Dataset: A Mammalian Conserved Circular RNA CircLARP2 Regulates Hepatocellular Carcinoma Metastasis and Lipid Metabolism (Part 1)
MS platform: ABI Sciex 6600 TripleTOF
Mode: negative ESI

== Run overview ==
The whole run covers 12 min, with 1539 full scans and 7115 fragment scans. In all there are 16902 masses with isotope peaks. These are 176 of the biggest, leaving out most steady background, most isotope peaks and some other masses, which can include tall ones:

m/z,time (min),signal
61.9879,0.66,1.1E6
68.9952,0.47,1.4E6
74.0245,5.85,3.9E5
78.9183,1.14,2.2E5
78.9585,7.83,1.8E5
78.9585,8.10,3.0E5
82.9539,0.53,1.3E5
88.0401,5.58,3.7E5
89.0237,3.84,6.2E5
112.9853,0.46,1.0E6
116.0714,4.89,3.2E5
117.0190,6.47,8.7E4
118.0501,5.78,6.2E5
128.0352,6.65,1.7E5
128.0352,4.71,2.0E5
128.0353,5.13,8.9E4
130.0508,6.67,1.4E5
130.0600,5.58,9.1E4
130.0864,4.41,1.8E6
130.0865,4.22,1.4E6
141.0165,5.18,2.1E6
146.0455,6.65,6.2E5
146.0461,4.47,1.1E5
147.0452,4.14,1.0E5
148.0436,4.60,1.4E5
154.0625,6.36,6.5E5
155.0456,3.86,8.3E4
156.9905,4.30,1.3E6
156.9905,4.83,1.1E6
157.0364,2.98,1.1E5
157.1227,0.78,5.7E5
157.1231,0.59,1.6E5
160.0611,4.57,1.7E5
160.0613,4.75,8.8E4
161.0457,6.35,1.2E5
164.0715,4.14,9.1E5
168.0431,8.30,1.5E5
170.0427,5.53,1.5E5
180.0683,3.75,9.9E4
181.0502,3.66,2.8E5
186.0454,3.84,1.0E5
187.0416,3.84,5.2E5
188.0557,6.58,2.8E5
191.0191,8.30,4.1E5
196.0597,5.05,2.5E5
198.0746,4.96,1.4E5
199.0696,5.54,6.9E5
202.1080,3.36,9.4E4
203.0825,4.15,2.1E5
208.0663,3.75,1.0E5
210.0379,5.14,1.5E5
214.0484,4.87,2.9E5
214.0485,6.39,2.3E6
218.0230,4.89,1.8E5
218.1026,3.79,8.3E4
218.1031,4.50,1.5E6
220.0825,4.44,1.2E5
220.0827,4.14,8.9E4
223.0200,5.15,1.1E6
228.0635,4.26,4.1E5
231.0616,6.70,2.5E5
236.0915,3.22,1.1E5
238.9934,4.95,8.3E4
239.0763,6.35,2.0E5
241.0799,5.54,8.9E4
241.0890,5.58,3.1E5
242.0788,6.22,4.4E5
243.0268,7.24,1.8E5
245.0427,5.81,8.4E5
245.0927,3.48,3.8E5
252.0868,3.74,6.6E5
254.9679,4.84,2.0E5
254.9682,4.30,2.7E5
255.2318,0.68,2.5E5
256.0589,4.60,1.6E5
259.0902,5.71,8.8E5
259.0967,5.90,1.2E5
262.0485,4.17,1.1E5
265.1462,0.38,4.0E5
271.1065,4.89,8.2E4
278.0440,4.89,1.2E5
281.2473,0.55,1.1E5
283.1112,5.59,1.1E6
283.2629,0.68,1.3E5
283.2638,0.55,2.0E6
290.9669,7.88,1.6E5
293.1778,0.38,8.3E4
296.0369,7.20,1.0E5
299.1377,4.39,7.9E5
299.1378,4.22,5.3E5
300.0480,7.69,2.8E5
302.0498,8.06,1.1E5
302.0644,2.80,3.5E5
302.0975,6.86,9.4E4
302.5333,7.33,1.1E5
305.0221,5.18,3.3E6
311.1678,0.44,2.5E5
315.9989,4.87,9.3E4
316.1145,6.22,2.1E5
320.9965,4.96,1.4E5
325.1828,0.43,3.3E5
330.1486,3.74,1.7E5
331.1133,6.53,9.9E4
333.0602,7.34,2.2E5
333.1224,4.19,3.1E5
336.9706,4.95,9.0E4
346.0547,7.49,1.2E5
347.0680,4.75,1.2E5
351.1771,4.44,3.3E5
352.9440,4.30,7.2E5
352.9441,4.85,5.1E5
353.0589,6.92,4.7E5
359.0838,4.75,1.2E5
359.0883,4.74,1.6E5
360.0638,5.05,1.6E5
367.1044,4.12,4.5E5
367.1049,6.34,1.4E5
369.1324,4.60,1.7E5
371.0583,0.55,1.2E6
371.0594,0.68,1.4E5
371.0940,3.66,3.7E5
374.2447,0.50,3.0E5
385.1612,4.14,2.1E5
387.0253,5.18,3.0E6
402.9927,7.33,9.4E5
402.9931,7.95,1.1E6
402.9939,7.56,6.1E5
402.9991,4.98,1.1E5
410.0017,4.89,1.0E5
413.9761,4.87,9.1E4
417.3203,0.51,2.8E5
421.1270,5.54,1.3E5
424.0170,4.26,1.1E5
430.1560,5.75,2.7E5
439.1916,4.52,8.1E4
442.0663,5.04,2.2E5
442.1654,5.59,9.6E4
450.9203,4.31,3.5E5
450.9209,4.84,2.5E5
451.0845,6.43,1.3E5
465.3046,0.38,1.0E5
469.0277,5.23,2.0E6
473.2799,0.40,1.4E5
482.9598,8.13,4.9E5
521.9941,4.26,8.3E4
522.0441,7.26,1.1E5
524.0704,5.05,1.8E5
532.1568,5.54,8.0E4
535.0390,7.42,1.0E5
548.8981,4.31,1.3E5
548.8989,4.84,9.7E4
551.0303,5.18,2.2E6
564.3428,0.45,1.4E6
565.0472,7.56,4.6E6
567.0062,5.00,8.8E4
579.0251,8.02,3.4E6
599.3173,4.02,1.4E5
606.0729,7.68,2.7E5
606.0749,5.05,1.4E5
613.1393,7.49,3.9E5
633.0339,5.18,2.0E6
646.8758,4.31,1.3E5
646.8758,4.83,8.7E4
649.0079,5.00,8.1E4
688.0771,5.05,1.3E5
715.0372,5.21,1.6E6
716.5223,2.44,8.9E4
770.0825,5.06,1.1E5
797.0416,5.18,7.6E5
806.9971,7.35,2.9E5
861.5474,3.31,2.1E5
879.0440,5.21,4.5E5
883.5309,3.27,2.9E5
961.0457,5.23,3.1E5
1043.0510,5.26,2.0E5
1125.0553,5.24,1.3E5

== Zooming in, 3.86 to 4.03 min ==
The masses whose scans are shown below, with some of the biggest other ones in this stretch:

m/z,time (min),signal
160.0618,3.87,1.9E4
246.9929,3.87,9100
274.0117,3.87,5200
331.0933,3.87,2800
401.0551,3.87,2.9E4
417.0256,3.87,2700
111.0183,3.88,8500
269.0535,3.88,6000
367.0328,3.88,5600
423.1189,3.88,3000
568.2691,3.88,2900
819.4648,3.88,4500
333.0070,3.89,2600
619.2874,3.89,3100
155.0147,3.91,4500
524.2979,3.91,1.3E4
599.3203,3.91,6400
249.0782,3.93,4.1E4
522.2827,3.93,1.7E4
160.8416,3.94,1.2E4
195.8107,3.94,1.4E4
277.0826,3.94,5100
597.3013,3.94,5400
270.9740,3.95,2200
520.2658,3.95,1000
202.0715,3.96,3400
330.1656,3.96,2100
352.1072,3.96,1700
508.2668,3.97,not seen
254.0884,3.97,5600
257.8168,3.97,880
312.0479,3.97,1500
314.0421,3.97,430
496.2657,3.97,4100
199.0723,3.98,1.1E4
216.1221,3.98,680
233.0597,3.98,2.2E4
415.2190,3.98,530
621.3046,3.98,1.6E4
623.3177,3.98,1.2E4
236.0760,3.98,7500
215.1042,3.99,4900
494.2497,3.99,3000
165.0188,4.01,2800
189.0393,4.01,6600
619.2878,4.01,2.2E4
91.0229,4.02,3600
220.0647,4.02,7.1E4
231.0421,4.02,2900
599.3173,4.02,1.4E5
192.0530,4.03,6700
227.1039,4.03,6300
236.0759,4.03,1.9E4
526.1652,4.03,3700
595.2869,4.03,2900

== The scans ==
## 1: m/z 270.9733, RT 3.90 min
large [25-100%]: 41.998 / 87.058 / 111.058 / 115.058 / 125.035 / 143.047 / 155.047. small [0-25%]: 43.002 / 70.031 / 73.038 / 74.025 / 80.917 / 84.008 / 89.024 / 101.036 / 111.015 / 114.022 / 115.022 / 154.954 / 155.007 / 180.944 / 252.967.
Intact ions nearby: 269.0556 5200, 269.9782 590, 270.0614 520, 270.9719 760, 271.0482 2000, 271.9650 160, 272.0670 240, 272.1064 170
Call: Low-mass fragments fit 84.008 C3H2NO2-, 70.031 C3H4NO-. The spectrum may be mixed.

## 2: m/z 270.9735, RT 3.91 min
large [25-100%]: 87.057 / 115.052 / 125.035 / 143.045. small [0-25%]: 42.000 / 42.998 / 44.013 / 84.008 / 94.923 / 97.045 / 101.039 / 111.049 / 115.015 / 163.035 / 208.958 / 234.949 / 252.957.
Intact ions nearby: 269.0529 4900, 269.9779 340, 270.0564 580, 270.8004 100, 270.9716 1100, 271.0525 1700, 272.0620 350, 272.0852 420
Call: Low-mass fragments fit 84.008 C3H2NO2-. The spectrum may be mixed.

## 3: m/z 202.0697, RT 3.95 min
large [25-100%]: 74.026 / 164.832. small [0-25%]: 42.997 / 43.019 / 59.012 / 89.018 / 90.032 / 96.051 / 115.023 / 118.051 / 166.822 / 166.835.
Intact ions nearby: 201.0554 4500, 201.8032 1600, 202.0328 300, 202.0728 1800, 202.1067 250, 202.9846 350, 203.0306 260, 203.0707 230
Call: Ion formula probably C8H12NO5-.
Peak assignments:
  74.026 C2H4NO2-
  118.051 C4H8NO3- (loss of C4H4O2)

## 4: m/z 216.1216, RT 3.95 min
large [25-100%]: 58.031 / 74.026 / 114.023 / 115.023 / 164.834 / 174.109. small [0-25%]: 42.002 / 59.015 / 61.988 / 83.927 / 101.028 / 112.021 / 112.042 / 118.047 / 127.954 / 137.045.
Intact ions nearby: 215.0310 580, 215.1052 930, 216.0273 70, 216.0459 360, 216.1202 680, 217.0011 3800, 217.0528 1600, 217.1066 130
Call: Unassigned.

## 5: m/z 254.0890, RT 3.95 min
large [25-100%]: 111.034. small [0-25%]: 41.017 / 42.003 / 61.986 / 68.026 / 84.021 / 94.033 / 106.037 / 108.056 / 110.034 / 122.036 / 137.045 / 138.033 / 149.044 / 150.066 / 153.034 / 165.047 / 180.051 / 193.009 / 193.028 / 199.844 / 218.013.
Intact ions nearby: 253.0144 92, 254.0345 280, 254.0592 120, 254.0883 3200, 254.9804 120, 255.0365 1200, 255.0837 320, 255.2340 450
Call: Ion formula probably C9H12N5O4-. This scan alone may not settle the call. Much of the strong signal is not assigned to this ion.

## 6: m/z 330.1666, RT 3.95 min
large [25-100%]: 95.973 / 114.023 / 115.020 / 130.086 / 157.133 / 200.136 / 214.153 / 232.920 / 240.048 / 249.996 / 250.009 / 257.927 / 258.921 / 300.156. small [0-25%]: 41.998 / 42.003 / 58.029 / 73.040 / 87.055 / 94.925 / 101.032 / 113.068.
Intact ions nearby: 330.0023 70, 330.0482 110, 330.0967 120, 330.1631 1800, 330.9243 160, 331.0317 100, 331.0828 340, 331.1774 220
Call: Mass differences fit CH2O to 300.156. Low-mass fragments fit 87.055 C3H7N2O-, 73.040 C2H5N2O-, 58.029 C2H4NO-.

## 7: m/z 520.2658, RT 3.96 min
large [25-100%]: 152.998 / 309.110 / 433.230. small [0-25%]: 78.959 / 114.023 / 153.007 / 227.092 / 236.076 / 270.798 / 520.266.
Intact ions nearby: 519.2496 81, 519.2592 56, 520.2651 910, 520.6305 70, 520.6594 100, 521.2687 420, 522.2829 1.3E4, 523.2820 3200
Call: Ion C24H43NO9P-, likely [M-H]- of C24H44NO9P; structure open. Class: Glycerophospholipids.
Peak assignments:
  78.959 O3P-
  227.092 C11H15O5-
  309.110 C12H22O7P-
  520.266 precursor

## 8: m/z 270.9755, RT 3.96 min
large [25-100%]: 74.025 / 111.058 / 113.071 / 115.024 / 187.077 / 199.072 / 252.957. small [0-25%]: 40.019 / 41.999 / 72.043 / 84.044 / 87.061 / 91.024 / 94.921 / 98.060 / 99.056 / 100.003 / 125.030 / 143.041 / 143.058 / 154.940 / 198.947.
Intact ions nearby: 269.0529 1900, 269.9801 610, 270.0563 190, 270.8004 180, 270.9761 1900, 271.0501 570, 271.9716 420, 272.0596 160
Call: Low-mass fragments fit 100.003 C3H2NO3-, 40.019 C2H2N-.

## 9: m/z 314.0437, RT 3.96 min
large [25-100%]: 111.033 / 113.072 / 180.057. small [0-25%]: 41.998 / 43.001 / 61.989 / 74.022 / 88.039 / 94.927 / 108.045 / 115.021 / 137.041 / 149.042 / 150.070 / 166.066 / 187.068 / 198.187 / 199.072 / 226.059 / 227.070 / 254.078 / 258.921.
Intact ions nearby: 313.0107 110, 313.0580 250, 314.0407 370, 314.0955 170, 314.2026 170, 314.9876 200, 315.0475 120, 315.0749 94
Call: Low-mass fragments fit 113.072 C5H9N2O-. The spectrum may be mixed.

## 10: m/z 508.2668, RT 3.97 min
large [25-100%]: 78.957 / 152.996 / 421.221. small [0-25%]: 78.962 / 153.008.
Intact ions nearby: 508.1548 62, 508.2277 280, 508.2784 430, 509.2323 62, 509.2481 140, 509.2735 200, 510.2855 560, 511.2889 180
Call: Probably LPS 17:1, C23H44NO9P, as [M-H]-.

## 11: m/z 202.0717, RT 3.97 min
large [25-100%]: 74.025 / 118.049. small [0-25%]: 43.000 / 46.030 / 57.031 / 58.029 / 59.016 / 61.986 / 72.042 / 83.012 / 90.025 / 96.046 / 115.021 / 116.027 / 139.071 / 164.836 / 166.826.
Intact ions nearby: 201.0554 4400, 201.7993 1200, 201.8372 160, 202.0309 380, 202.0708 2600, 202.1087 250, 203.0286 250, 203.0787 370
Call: Ion formula probably C8H12NO5-. Much of the strong signal is not assigned to this ion.

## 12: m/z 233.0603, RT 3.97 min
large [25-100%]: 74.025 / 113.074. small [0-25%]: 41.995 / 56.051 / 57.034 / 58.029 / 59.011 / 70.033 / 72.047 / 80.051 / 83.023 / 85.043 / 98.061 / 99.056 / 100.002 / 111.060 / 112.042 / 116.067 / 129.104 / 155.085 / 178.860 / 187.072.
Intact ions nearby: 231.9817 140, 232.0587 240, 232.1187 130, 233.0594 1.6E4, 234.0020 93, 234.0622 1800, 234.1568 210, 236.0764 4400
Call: Ion C8H13N2O4S-, likely [M-H]- of C8H14N2O4S; structure open. Class: Carboxylic acids and derivatives.
Peak assignments:
  72.047 C3H6NO-
  74.025 C2H4NO2-
  98.061 C5H8NO-
  99.056 C4H7N2O-
  187.072 C7H11N2O4- (loss of CH2S)

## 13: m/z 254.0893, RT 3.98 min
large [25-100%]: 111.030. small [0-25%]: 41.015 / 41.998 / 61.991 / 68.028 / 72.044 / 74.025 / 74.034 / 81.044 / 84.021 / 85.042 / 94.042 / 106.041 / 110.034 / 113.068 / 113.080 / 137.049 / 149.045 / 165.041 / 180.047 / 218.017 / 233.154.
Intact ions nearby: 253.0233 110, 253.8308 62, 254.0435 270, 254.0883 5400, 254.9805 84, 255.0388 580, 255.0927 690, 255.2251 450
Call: Ion formula probably C9H12N5O4-.
Peak assignments:
  41.998 CNO-
  74.025 C2H4NO2-
  94.042 C4H4N3-
  106.041 C5H4N3-
  165.041 C6H5N4O2- (loss of C3H7NO2)

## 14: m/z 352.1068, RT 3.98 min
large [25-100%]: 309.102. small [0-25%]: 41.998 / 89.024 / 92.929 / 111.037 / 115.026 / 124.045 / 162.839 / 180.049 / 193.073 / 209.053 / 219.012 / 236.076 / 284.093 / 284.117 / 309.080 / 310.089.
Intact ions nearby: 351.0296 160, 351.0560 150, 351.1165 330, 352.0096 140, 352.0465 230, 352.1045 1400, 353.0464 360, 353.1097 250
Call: Mass differences fit HNCO to 309.102. Low-mass fragments fit 89.024 C3H5O3-.

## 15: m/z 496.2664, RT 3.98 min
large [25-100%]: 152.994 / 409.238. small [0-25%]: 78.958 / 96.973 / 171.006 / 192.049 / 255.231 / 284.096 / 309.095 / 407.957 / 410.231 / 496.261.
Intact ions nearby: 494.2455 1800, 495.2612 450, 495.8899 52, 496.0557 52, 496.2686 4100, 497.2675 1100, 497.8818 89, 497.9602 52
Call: LPS 16:0, C22H44NO9P, [M-H]- (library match). Class: lysophosphatidylserine.
Peak assignments:
  78.958 O3P-
  152.994 C3H6O5P-
  171.006 C3H8O6P-
  409.238 C19H38O7P- (loss of C3H5NO2)

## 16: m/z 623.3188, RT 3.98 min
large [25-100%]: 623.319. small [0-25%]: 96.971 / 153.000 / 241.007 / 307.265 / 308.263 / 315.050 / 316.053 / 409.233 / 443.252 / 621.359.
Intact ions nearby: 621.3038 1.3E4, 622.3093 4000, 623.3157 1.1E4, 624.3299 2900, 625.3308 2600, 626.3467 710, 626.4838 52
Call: Ion formula C29H52O12P-; adduct and structure open. Class: Glycerophospholipids.
Peak assignments:
  96.971 H2O4P-
  307.265 C20H35O2-
  623.319 precursor

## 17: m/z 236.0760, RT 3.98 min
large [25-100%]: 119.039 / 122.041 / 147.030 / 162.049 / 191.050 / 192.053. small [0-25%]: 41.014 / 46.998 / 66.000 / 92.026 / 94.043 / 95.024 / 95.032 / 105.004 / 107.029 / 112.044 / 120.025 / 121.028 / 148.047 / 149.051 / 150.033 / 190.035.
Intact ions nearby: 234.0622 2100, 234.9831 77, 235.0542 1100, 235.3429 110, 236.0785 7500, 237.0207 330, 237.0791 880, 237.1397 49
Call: Ion formula probably C8H14NO7-. This ion alone may not settle the call.

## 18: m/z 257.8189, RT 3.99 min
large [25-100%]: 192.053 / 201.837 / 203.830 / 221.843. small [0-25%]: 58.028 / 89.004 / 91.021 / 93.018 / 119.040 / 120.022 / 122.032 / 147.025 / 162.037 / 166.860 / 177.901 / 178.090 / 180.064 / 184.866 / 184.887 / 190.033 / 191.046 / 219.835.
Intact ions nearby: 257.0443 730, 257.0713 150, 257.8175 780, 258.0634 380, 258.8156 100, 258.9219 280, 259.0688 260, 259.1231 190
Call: Reads as inorganic or metal-containing ion. This scan alone may not settle the call.

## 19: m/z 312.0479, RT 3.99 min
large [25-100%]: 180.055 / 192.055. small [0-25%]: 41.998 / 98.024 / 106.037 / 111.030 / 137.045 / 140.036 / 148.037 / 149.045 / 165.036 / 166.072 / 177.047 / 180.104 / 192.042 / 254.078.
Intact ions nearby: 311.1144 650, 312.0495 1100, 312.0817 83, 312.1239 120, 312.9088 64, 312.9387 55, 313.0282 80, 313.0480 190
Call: Formula candidates: C9H15NO9P- 0.68. The first would be C9H16NO9P as [M-H]-. Assuming C9H15NO9P-: fragments: 192.042 C6H11NO4P-, 166.072 C5H12NO5-, 149.045 C5H9O5-, 140.036 C6H6NO3-, 137.045 C4H9O5-, 111.030 C2H7O5-, 98.024 C4H4NO2-, 41.998 CNO-.

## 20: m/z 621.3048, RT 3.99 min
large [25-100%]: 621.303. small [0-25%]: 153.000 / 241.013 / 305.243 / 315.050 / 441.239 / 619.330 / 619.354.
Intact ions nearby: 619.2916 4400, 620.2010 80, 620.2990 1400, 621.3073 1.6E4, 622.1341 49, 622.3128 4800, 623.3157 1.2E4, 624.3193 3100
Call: Ion formula C29H50O12P-; adduct and structure open. This scan alone may not settle the call.

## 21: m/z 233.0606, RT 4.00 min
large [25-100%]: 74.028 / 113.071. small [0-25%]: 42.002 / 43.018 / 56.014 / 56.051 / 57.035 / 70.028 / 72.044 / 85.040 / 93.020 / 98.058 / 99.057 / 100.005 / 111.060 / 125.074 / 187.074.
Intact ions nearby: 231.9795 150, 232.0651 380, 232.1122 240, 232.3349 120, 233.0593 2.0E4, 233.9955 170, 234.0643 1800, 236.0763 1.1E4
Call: Ion C8H13N2O4S-, likely [M-H]- of C8H14N2O4S; structure open. Much of the strong signal is not assigned to this ion.

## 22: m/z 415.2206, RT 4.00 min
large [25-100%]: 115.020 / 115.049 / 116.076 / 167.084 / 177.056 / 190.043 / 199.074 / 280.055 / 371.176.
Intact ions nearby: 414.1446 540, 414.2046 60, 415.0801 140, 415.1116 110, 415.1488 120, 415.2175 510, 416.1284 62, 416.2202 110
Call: Ion formula probably C17H35O11-. Possibly formed in the source. Much of the strong signal is not assigned to this ion. The spectrum may be mixed.

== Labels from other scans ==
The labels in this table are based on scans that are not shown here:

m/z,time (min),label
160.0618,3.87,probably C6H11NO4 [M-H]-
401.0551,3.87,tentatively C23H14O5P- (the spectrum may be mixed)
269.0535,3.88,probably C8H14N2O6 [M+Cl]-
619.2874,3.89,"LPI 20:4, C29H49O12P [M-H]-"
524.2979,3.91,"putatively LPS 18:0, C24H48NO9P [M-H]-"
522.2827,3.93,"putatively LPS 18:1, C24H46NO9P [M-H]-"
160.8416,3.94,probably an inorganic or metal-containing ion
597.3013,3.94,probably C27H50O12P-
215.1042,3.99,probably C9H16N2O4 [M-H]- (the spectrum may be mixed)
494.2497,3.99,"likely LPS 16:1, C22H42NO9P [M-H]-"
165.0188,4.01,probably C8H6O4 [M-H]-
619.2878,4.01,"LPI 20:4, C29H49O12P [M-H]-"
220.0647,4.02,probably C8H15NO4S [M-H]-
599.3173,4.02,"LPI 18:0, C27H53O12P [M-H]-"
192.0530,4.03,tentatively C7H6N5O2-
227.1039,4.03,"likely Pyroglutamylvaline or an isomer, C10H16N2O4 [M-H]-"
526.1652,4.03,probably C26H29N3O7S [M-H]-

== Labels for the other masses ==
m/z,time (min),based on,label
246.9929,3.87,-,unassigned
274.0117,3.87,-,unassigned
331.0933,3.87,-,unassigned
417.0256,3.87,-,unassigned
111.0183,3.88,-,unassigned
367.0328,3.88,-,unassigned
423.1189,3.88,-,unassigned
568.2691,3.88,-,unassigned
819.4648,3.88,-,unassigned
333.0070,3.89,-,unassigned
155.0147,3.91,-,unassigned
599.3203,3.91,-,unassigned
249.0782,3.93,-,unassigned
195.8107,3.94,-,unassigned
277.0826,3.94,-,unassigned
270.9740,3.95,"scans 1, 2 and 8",unassigned
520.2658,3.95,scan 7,probably C24H44NO9P [M-H]-
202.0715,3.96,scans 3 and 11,tentatively C8H12NO5-
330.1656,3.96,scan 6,unassigned
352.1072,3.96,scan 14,unassigned
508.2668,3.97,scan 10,"likely LPS 17:1, C23H44NO9P [M-H]- (not in the survey scan, so doubtful)"
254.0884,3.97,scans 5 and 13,tentatively C9H12N5O4- (the spectrum may be mixed)
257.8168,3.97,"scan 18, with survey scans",probably an isotope peak of 255.8190
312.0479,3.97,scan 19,unassigned
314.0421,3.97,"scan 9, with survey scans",probably an isotope peak of 312.0479
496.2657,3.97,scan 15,"putatively LPS 16:0, C22H44NO9P [M-H]-"
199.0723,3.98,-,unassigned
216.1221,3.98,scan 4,unassigned
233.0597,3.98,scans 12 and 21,probably C8H14N2O4S [M-H]-
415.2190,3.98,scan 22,tentatively C17H35O11- (the spectrum may be mixed)
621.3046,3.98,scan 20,probably C29H50O12P-
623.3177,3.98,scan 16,C29H52O12P-
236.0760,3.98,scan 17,tentatively C8H14NO7-
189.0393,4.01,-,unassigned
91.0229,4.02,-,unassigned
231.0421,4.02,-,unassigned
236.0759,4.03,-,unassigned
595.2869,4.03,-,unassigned